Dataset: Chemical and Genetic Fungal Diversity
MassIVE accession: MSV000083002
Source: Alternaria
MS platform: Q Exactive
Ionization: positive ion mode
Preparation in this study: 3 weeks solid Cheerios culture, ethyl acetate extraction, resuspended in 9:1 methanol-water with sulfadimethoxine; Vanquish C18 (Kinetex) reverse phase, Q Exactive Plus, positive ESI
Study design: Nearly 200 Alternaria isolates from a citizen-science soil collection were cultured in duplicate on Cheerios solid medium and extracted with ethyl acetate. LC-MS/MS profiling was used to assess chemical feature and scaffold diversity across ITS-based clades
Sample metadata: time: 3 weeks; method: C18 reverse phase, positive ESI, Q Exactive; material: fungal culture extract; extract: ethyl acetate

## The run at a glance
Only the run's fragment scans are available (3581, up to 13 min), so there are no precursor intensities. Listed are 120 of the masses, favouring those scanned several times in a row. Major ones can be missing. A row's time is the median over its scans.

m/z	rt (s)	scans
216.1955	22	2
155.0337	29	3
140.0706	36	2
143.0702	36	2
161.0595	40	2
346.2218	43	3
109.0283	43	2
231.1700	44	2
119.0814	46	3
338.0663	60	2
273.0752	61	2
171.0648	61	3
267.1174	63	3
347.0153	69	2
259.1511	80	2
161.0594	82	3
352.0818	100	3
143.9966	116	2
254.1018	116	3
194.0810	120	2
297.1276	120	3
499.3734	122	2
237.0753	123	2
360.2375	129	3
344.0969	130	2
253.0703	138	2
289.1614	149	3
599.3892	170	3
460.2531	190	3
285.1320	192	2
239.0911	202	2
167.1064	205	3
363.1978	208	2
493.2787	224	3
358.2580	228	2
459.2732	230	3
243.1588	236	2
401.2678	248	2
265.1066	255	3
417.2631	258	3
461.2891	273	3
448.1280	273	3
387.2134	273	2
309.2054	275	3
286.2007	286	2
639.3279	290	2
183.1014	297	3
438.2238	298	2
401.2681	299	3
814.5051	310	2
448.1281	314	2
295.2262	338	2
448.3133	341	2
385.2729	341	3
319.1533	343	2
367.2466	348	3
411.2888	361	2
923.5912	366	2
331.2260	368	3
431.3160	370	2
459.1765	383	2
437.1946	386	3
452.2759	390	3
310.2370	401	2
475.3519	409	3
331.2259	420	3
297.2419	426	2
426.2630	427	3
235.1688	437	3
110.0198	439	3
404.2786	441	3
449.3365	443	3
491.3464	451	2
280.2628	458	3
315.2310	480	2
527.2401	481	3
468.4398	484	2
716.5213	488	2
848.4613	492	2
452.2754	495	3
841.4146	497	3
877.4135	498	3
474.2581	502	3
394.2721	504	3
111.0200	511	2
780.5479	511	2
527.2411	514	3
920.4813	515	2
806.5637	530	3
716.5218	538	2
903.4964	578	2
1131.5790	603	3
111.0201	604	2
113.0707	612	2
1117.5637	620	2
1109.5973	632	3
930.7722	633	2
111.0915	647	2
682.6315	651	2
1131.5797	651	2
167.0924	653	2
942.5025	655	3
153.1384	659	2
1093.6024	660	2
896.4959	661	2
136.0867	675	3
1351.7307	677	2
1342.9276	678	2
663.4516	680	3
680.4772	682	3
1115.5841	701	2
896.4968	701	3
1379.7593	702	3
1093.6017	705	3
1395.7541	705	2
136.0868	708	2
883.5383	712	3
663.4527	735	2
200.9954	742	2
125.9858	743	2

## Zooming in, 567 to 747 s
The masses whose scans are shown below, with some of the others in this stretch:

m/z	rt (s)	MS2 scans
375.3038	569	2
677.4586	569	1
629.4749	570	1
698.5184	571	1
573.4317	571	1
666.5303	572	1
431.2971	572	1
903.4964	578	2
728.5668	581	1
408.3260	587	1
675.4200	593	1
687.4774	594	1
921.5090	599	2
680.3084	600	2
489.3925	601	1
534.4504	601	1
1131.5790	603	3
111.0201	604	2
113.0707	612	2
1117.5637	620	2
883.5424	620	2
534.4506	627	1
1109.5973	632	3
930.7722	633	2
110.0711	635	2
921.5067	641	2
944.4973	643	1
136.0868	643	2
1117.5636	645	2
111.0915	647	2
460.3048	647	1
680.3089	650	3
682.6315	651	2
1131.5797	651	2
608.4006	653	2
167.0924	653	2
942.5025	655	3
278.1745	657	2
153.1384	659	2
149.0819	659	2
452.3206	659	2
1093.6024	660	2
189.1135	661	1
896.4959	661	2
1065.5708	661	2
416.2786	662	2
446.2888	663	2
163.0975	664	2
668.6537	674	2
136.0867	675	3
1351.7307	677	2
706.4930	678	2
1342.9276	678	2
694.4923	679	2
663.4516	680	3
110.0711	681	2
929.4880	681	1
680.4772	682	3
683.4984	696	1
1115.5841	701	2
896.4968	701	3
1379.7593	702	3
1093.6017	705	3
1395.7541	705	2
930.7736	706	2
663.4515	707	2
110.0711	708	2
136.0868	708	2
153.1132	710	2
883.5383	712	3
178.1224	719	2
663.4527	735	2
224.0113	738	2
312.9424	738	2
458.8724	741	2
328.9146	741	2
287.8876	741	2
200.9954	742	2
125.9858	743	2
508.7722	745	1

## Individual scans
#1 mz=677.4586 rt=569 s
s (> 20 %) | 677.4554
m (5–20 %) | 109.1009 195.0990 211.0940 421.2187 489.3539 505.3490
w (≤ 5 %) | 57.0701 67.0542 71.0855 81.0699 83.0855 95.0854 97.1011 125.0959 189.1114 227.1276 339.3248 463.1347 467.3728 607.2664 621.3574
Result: Ion formula probably C37H66NaO9+.
Peak assignments:
  677.4554 C37H66NaO9+ precursor
  505.3490 C28H50NaO6+
  489.3539 C28H50NaO5+
  467.3728 C28H51O5+
  421.2187 C21H34NaO7+
  339.3248 C22H43O2+
  227.1276 C12H19O4+
  211.0940 C9H16NaO4+
  195.0990 C9H16NaO3+
  189.1114 C9H17O4+
  125.0959 C8H13O+
  109.1009 C8H13+
  97.1011 C7H13+
  95.0854 C7H11+
  83.0855 C6H11+
  81.0699 C6H9+
  71.0855 C5H11+
  67.0542 C5H7+
  57.0701 C4H9+

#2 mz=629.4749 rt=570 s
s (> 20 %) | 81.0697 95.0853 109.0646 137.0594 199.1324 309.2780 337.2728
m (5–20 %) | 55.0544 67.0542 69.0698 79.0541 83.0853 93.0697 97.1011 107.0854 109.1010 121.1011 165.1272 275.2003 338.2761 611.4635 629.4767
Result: Ion formula probably C37H66NaO6+.
Peak assignments:
  629.4767 C37H66NaO6+ precursor
  611.4635 C37H64NaO5+ (H2O lost)
  337.2728 C21H37O3+
  309.2780 C20H37O2+
  275.2003 C18H27O2+
  199.1324 C11H19O3+
  165.1272 C11H17O+
  137.0594 C8H9O2+
  121.1011 C9H13+
  109.1010 C8H13+
  109.0646 C7H9O+
  107.0854 C8H11+
  97.1011 C7H13+
  95.0853 C7H11+
  93.0697 C7H9+
  83.0853 C6H11+
  81.0697 C6H9+
  79.0541 C6H7+
  69.0698 C5H9+
  67.0542 C5H7+
  55.0544 C4H7+

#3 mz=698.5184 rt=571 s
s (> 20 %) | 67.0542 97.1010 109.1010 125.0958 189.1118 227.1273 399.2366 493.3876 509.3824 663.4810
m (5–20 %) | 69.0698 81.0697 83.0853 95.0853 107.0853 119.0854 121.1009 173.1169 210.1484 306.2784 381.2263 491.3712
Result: Ion formula probably C39H72NO9+.
Peak assignments:
  663.4810 C39H67O8+ (H2O + NH3 lost)
  509.3824 C30H53O6+
  493.3876 C30H53O5+
  491.3712 C30H51O5+
  399.2366 C21H35O7+
  381.2263 C21H33O6+
  306.2784 C20H36NO+
  227.1273 C12H19O4+
  210.1484 C12H20NO2+
  189.1118 C9H17O4+
  173.1169 C9H17O3+
  125.0958 C8H13O+
  121.1009 C9H13+
  119.0854 C9H11+
  109.1010 C8H13+
  107.0853 C8H11+
  97.1010 C7H13+
  95.0853 C7H11+
  83.0853 C6H11+
  81.0697 C6H9+
  69.0698 C5H9+
  67.0542 C5H7+

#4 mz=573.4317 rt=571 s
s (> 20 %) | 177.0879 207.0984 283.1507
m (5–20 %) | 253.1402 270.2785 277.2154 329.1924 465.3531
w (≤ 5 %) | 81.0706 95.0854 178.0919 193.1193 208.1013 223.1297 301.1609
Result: Formula: undetermined. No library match.

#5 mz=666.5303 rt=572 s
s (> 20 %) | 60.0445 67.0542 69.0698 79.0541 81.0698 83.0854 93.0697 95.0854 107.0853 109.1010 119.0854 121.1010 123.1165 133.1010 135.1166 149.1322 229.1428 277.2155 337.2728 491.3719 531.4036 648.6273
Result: Ion formula probably C39H72NO7+. This ion alone may not settle the call.
Peak assignments:
  491.3719 C30H51O5+
  337.2728 C21H37O3+
  277.2155 C18H29O2+
  229.1428 C12H21O4+
  149.1322 C11H17+
  135.1166 C10H15+
  133.1010 C10H13+
  123.1165 C9H15+
  121.1010 C9H13+
  119.0854 C9H11+
  109.1010 C8H13+
  107.0853 C8H11+
  95.0854 C7H11+
  93.0697 C7H9+
  83.0854 C6H11+
  81.0698 C6H9+
  79.0541 C6H7+
  69.0698 C5H9+
  67.0542 C5H7+

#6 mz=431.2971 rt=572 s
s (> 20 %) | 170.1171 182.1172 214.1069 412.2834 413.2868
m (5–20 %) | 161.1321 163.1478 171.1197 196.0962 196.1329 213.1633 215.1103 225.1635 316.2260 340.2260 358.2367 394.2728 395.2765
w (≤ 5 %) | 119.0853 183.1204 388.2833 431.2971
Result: Tentatively CCC(C)c1c(O)c(C(=O)C2C3C(C)CC(C)CC3C=CC2C2(C)OC2C)c(O)n1C (C26H39NO4, [M+H]+). The selected precursor is its M+1 isotope peak.

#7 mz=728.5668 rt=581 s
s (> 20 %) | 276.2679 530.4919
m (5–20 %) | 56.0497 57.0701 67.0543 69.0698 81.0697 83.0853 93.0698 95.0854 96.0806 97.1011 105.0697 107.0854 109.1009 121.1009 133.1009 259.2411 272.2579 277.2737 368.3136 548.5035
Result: C41H78NO9+; most likely C41H77NO9 as [M+H]+. No structure assigned. Likely class: Sphingolipids.
Peak assignments:
  548.5035 C35H66NO3+
  530.4919 C35H64NO2+
  276.2679 C19H34N+
  272.2579 C16H34NO2+
  259.2411 C19H31+
  133.1009 C10H13+
  121.1009 C9H13+
  109.1009 C8H13+
  107.0854 C8H11+
  105.0697 C8H9+
  97.1011 C7H13+
  96.0806 C6H10N+
  95.0854 C7H11+
  93.0698 C7H9+
  83.0853 C6H11+
  81.0697 C6H9+
  69.0698 C5H9+
  67.0543 C5H7+
  57.0701 C4H9+
  56.0497 C3H6N+

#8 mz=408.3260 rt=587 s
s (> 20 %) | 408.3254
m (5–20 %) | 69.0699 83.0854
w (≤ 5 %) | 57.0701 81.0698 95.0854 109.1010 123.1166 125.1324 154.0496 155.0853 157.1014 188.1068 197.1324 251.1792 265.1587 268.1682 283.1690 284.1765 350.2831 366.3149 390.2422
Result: Ion formula probably C28H42NO+.
Peak assignments:
  408.3254 C28H42NO+ precursor
  366.3149 C26H40N+ (C2H2O lost)
  350.2831 C25H36N+ (C3H6O lost)
  268.1682 C18H22NO+
  265.1587 C19H21O+
  251.1792 C19H23+
  197.1324 C15H17+
  188.1068 C12H14NO+
  157.1014 C12H13+
  155.0853 C12H11+
  125.1324 C9H17+
  123.1166 C9H15+
  109.1010 C8H13+
  95.0854 C7H11+
  83.0854 C6H11+
  81.0698 C6H9+
  69.0699 C5H9+
  57.0701 C4H9+

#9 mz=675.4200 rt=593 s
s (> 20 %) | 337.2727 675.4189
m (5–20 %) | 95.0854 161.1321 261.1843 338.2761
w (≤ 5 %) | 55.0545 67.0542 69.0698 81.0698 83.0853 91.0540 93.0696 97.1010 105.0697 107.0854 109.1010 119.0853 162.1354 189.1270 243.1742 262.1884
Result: Fragments with one fitting formula: 161.1321 C12H17+, 119.0853 C9H11+, 109.1010 C8H13+, 107.0854 C8H11+, 105.0697 C8H9+, 97.1010 C7H13+, 95.0854 C7H11+, 93.0696 C7H9+, 91.0540 C7H7+, 83.0853 C6H11+, 81.0698 C6H9+, 69.0698 C5H9+, 67.0542 C5H7+, 55.0545 C4H7+. Ranked ion formulas (unconfirmed): C37H59N2O9+, score 0.32. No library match.

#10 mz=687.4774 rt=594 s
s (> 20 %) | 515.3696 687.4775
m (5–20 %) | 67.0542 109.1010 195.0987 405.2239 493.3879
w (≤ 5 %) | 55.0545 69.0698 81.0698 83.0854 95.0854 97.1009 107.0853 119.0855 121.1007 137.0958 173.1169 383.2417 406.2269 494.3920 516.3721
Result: Ion formula probably C39H68NaO8+.
Peak assignments:
  687.4775 C39H68NaO8+ precursor
  515.3696 C30H52NaO5+
  493.3879 C30H53O5+
  405.2239 C21H34NaO6+
  383.2417 C21H35O6+
  195.0987 C9H16NaO3+
  173.1169 C9H17O3+
  137.0958 C9H13O+
  121.1007 C9H13+
  119.0855 C9H11+
  109.1010 C8H13+
  107.0853 C8H11+
  97.1009 C7H13+
  95.0854 C7H11+
  83.0854 C6H11+
  81.0698 C6H9+
  69.0698 C5H9+
  67.0542 C5H7+
  55.0545 C4H7+

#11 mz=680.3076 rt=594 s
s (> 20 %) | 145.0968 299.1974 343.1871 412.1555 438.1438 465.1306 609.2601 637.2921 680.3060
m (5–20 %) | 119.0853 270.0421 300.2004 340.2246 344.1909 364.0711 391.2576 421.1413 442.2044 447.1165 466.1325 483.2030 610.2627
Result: Fragments with one fitting formula: 145.0968 C6H13N2O2+, 119.0853 C9H11+. Formula: undetermined. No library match.

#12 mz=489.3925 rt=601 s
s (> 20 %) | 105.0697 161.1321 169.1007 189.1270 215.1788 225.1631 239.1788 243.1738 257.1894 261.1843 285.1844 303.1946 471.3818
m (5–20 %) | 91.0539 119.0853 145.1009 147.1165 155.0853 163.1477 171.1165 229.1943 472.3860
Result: Ion formula probably C31H53O4+.
Peak assignments:
  471.3818 C31H51O3+ (H2O lost)
  303.1946 C19H27O3+
  261.1843 C17H25O2+
  257.1894 C18H25O+
  243.1738 C17H23O+
  239.1788 C18H23+
  229.1943 C17H25+
  225.1631 C17H21+
  215.1788 C16H23+
  189.1270 C13H17O+
  171.1165 C13H15+
  169.1007 C13H13+
  163.1477 C12H19+
  161.1321 C12H17+
  155.0853 C12H11+
  147.1165 C11H15+
  145.1009 C11H13+
  119.0853 C9H11+
  105.0697 C8H9+
  91.0539 C7H7+

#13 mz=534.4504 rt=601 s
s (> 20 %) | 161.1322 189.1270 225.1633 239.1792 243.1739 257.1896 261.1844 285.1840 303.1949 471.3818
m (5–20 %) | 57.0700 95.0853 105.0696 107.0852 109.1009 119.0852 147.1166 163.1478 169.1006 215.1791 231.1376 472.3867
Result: Ion formula probably C33H60NO4+.
Peak assignments:
  471.3818 C31H51O3+
  285.1840 C19H25O2+
  261.1844 C17H25O2+
  257.1896 C18H25O+
  243.1739 C17H23O+
  239.1792 C18H23+
  231.1376 C15H19O2+
  225.1633 C17H21+
  215.1791 C16H23+
  189.1270 C13H17O+
  169.1006 C13H13+
  163.1478 C12H19+
  161.1322 C12H17+
  147.1166 C11H15+
  119.0852 C9H11+
  109.1009 C8H13+
  107.0852 C8H11+
  105.0696 C8H9+
  95.0853 C7H11+
  57.0700 C4H9+

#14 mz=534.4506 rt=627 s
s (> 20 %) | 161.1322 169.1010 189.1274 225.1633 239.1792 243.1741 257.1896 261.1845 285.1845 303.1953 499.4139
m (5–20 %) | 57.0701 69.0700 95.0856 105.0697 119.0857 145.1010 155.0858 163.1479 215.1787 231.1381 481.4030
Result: Ion formula probably C33H60NO4+.
Peak assignments:
  499.4139 C33H55O3+ (H2O + NH3 lost)
  481.4030 C33H53O2+ (2 H2O + NH3 lost)
  285.1845 C19H25O2+
  261.1845 C17H25O2+
  257.1896 C18H25O+
  243.1741 C17H23O+
  239.1792 C18H23+
  231.1381 C15H19O2+
  225.1633 C17H21+
  215.1787 C16H23+
  189.1274 C13H17O+
  169.1010 C13H13+
  163.1479 C12H19+
  161.1322 C12H17+
  155.0858 C12H11+
  145.1010 C11H13+
  119.0857 C9H11+
  105.0697 C8H9+
  95.0856 C7H11+
  69.0700 C5H9+
  57.0701 C4H9+

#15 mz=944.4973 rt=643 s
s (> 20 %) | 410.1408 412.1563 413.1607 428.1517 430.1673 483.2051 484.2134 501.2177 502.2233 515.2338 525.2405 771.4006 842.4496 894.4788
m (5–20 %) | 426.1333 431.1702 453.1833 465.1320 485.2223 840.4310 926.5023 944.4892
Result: Formula: undetermined. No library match.

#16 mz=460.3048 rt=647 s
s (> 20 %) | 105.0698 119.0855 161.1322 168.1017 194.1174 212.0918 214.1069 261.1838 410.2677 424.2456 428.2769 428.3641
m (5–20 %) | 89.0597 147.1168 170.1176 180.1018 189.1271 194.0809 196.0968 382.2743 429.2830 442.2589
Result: C27H42NO5+; most likely C27H41NO5 as [M+H]+. No structure assigned.
Peak assignments:
  410.2677 C26H36NO3+
  382.2743 C25H36NO2+ (C2H6O3 lost)
  261.1838 C17H25O2+
  214.1069 C10H16NO4+
  212.0918 C10H14NO4+
  196.0968 C10H14NO3+
  194.1174 C11H16NO2+
  194.0809 C10H12NO3+
  189.1271 C13H17O+
  180.1018 C10H14NO2+
  170.1176 C9H16NO2+
  168.1017 C9H14NO2+
  161.1322 C12H17+
  147.1168 C11H15+
  119.0855 C9H11+
  105.0698 C8H9+

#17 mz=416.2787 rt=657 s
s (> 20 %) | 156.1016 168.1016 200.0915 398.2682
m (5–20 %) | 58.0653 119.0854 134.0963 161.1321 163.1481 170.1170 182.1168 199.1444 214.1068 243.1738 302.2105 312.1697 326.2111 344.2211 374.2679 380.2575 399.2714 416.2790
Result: Level 3: related to the [M+H]+ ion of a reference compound, CCC(C)c1c(O)c(C(=O)C2C3C(C)CC(C)CC3C=CC2C2(C)OC2C)c(O)n1C, with -CH2 (-14.0157 Da). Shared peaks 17, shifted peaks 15. That gives C25H37NO4 ([M+H]+). Likely change: one CH2 fewer (demethylated form or lower homolog). The scaffold is a hypothesis.
Peak assignments:
  416.2790 C25H38NO4+ precursor
  398.2682 C25H36NO3+ (H2O lost)
  380.2575 C25H34NO2+ (2 H2O lost)
  374.2679 C23H36NO3+ (C2H2O lost)
  344.2211 C21H30NO3+ (C4H8O lost)
  326.2111 C21H28NO2+ (C4H10O2 lost)
  302.2105 C19H28NO2+
  243.1738 C17H23O+
  214.1068 C10H16NO4+
  200.0915 C9H14NO4+
  182.1168 C10H16NO2+
  170.1170 C9H16NO2+
  168.1016 C9H14NO2+
  163.1481 C12H19+
  161.1321 C12H17+
  156.1016 C8H14NO2+
  119.0854 C9H11+

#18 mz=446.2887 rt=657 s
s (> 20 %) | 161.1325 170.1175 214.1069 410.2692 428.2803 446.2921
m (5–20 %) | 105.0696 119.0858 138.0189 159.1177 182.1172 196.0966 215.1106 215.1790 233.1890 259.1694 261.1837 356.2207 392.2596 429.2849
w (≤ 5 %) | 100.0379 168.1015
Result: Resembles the [M+H]+ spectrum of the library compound (CCC(C)c1c(O)c(C(=O)C2C3C(C)CC(C)CC3C=CC2C2(C)OC2C)c(O)n1C, m/z 430.2952); the precursor differs by +O. 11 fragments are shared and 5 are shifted. Ion C26H40NO5+, neutral C26H39NO5. The link is tentative.
Peak assignments:
  446.2921 C26H40NO5+ precursor
  428.2803 C26H38NO4+ (H2O lost)
  410.2692 C26H36NO3+ (2 H2O lost)
  356.2207 C22H30NO3+ (C4H10O2 lost)
  261.1837 C17H25O2+
  259.1694 C17H23O2+
  233.1890 C16H25O+
  215.1790 C16H23+
  214.1069 C10H16NO4+
  196.0966 C10H14NO3+
  182.1172 C10H16NO2+
  170.1175 C9H16NO2+
  168.1015 C9H14NO2+
  161.1325 C12H17+
  119.0858 C9H11+
  105.0696 C8H9+

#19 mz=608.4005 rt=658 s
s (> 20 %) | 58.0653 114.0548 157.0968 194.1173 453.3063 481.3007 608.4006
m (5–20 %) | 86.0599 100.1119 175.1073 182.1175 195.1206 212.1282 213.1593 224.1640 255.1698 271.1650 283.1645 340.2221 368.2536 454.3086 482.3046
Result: C31H54N5O7+; most likely C31H53N5O7 as [M+H]+. No structure assigned.
Structure candidates for C31H53N5O7 [M+H]+, most likely first:
  CCC(C)C1NC(=O)C2CCCN2C(=O)C(C(C)CC)OC(=O)CCNC(=O)C(C)N(C)C(=O)C(C(C)CC)N(C)C1=O 7%
  CCC(C)C1N=C(O)C2CCCN2C(=O)C(CC(C)C)OC(=O)CCN=C(O)C(C)N(C)C(=O)C(C(C)CC)N(C)C1=O 6%
  other 87%
Peak assignments:
  608.4006 C31H54N5O7+ precursor
  481.3007 C24H41N4O6+
  453.3063 C23H41N4O5+
  368.2536 C19H34N3O4+
  340.2221 C17H30N3O4+
  283.1645 C14H23N2O4+
  271.1650 C13H23N2O4+
  255.1698 C13H23N2O3+
  224.1640 C13H22NO2+
  213.1593 C11H21N2O2+
  212.1282 C11H18NO3+
  194.1173 C11H16NO2+
  182.1175 C10H16NO2+
  175.1073 C7H15N2O3+
  157.0968 C7H13N2O2+
  114.0548 C5H8NO2+
  100.1119 C6H14N+
  86.0599 C4H8NO+
  58.0653 C3H8N+

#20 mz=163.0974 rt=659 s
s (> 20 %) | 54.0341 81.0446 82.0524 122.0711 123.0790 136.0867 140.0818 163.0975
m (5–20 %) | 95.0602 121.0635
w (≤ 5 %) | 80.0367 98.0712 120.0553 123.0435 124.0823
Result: Ion formula C8H11N4+; adduct and structure open.
Peak assignments:
  163.0975 C8H11N4+ precursor
  136.0867 C7H10N3+ (HCN lost)
  123.0790 C6H9N3+•
  122.0711 C6H8N3+ (C2H3N lost)
  121.0635 C6H7N3+•
  98.0712 C4H8N3+ (C4H3N lost)
  95.0602 C5H7N2+ (C3H4N2 lost)
  81.0446 C4H5N2+ (C4H6N2 lost)
  54.0341 C3H4N+

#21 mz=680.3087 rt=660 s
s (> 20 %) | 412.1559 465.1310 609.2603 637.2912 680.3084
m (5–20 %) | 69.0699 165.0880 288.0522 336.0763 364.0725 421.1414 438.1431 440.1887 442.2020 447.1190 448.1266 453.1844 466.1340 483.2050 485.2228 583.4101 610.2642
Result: Level 4: C36H39FN9O4+.
Peak assignments:
  680.3084 C36H39FN9O4+ precursor
  609.2603 C34H34FN6O4+ (C2H5N3 lost)
  465.1310 C25H17N6O4+
  165.0880 C6H9N6+
  69.0699 C5H9+

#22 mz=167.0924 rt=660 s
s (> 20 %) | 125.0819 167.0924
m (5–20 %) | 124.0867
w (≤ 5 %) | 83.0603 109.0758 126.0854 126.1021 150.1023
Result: C7H11N4O+; most likely C7H10N4O as [M+H]+. No structure assigned.
Structure candidates for C7H10N4O [M+H]+, most likely first:
  CC(=O)Nc1nc(C)nc(C)n1 (in silico) 6%
  CC(=O)Nc1nnc(C)c(C)n1 (in silico) 5%
  N-[6-(methylamino)pyrimidin-4-yl]acetamide, CNc1cc(NC(C)=O)ncn1 4%
  other 85%
Peak assignments:
  167.0924 C7H11N4O+ precursor
  125.0819 C5H9N4+ (C2H2O lost)
  124.0867 C6H10N3+ (HNCO lost)
  83.0603 C4H7N2+ (C3H4N2O lost)

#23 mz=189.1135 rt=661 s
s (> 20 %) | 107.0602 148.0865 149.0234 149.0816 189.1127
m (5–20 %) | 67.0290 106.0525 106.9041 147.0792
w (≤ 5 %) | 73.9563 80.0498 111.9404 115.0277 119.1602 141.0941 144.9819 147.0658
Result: Ion formula C10H13N4+; adduct and structure open.
Peak assignments:
  189.1127 C10H13N4+ precursor
  149.0816 C7H9N4+ (C3H4 lost)
  148.0865 C8H10N3+ (C2H3N lost)
  147.0658 C7H7N4+ (C3H6 lost)
  107.0602 C6H7N2+ (C4H6N2 lost)
  67.0290 C3H3N2+

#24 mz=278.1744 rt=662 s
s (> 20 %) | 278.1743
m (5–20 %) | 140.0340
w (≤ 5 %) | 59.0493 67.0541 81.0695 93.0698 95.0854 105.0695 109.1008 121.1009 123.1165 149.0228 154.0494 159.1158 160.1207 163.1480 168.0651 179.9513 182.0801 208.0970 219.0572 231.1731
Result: C16H24NO3+; most likely C16H23NO3 as [M+H]+. No structure assigned.
Structure candidates for C16H23NO3 [M+H]+, most likely first:
  Cordypyridone B, C=CC1(C)CC(C)CC(C)C1c1c(O)ccn(O)c1=O 11%
  CC1CC(C)C2c3c(ccn(O)c3=O)OC(C)C2(C)C1 6%
  Hypocrellutin A, CC1CC(C)C2c3c(ccn(O)c3=O)OC(C)(C1)C2C 5%
  C=CCC1CC(C)CC(C)C1c1c(O)ccn(O)c1=O 4%
  other 74%
Peak assignments:
  278.1743 C16H24NO3+ precursor
  208.0970 C11H14NO3+ (C5H10 lost)
  182.0801 C9H12NO3+ (C7H12 lost)
  168.0651 C8H10NO3+
  163.1480 C12H19+
  159.1158 C12H15+
  154.0494 C7H8NO3+
  149.0228 C8H5O3+
  140.0340 C6H6NO3+
  123.1165 C9H15+
  121.1009 C9H13+
  109.1008 C8H13+
  105.0695 C8H9+
  95.0854 C7H11+
  93.0698 C7H9+
  81.0695 C6H9+
  67.0541 C5H7+
  59.0493 C3H7O+

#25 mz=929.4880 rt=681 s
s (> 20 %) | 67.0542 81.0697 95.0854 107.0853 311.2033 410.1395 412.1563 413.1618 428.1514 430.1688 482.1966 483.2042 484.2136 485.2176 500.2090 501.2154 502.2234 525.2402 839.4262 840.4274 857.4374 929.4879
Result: Fragments with one fitting formula: 107.0853 C8H11+, 95.0854 C7H11+, 81.0697 C6H9+, 67.0542 C5H7+. Formula: undetermined. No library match.

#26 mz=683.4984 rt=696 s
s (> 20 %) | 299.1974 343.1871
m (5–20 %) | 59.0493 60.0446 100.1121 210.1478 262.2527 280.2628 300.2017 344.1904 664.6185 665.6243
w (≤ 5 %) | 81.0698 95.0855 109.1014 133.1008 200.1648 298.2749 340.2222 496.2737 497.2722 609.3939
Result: Fragments with one fitting formula: 100.1121 C6H14N+, 60.0446 C2H6NO+, 59.0493 C3H7O+. Formula: undetermined. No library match.

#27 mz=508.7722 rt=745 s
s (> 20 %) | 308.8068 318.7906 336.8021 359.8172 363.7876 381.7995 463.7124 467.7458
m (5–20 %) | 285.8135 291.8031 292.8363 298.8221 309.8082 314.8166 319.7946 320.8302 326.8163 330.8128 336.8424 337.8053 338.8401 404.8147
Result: Reads as inorganic or metal-containing ion.

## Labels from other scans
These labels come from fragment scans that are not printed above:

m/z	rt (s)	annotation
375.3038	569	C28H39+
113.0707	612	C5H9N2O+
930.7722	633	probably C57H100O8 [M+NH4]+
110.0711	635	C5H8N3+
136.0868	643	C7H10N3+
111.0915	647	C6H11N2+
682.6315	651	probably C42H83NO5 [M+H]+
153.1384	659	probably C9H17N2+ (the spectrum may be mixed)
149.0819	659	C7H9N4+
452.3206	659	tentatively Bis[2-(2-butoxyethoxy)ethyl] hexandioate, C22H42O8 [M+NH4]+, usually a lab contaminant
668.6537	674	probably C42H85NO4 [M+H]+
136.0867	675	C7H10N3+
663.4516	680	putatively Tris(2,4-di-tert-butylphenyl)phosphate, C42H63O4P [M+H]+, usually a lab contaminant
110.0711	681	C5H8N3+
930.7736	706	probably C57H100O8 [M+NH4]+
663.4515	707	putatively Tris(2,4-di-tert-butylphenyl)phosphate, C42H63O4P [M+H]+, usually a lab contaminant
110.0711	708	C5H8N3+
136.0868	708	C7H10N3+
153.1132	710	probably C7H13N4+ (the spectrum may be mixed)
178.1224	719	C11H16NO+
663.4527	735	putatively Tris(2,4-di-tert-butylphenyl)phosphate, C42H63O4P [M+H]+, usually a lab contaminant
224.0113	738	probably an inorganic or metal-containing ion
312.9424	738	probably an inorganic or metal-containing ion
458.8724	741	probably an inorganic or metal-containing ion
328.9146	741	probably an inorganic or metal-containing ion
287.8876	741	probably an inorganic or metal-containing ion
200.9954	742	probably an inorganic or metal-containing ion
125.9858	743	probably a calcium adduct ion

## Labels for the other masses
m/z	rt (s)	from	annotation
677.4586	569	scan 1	tentatively C37H66NaO9+
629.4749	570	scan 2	tentatively C37H66NaO6+
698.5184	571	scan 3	tentatively C39H72NO9+
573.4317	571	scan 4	unknown
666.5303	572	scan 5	tentatively C39H72NO7+
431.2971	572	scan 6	perhaps an isotope peak of C26H40NO4+
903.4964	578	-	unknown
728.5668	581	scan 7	probably C41H77NO9 [M+H]+
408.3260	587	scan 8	tentatively C28H42NO+
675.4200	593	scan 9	unknown
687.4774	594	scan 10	tentatively C39H68NaO8+
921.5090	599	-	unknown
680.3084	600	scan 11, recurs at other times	unknown (perhaps background, or a peak's tail)
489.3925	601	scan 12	tentatively C31H53O4+
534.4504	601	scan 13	tentatively C33H60NO4+
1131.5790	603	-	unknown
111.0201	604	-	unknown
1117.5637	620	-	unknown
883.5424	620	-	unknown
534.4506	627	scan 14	tentatively C33H60NO4+
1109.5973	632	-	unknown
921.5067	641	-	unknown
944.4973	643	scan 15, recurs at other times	unknown (perhaps background, or a peak's tail)
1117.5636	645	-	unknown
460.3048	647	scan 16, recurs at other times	probably C27H41NO5 [M+H]+ (perhaps background, or a peak's tail)
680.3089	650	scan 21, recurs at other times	C36H39FN9O4+ (perhaps background, or a peak's tail)
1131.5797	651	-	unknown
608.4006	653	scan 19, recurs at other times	probably C31H53N5O7 [M+H]+ (perhaps background, or a peak's tail)
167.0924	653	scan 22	probably C7H10N4O [M+H]+
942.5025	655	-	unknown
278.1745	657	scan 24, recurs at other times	probably C16H23NO3 [M+H]+ (perhaps background, or a peak's tail)
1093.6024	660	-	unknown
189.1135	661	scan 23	C10H13N4+
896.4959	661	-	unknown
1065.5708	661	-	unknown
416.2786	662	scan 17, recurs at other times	probably C25H37NO4 [M+H]+ (perhaps background, or a peak's tail)
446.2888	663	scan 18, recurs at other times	probably C26H39NO5 [M+H]+ (perhaps background, or a peak's tail)
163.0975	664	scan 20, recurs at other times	C8H11N4+ (perhaps background, or a peak's tail)
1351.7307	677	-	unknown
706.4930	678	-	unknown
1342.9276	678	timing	probably [2M+NH4]+ of the molecule that gives 663.4516 (putatively Tris(2,4-di-tert-butylphenyl)phosphate), usually a lab contaminant
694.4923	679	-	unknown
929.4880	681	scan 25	unknown
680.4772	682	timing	probably [M+NH4]+ of the molecule that gives 663.4516 (putatively Tris(2,4-di-tert-butylphenyl)phosphate), usually a lab contaminant
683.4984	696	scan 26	unknown
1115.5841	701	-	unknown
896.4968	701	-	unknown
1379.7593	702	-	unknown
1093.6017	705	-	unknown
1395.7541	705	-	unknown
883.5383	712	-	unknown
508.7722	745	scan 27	probably an inorganic or metal-containing ion

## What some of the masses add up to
- At 680 s, 3 masses probably come from one molecule, putatively Tris(2,4-di-tert-butylphenyl)phosphate (C42H63O4P), usually a lab contaminant: 663.4516 [M+H]+, 680.4772 [M+NH4]+ and 1342.9276 [2M+NH4]+.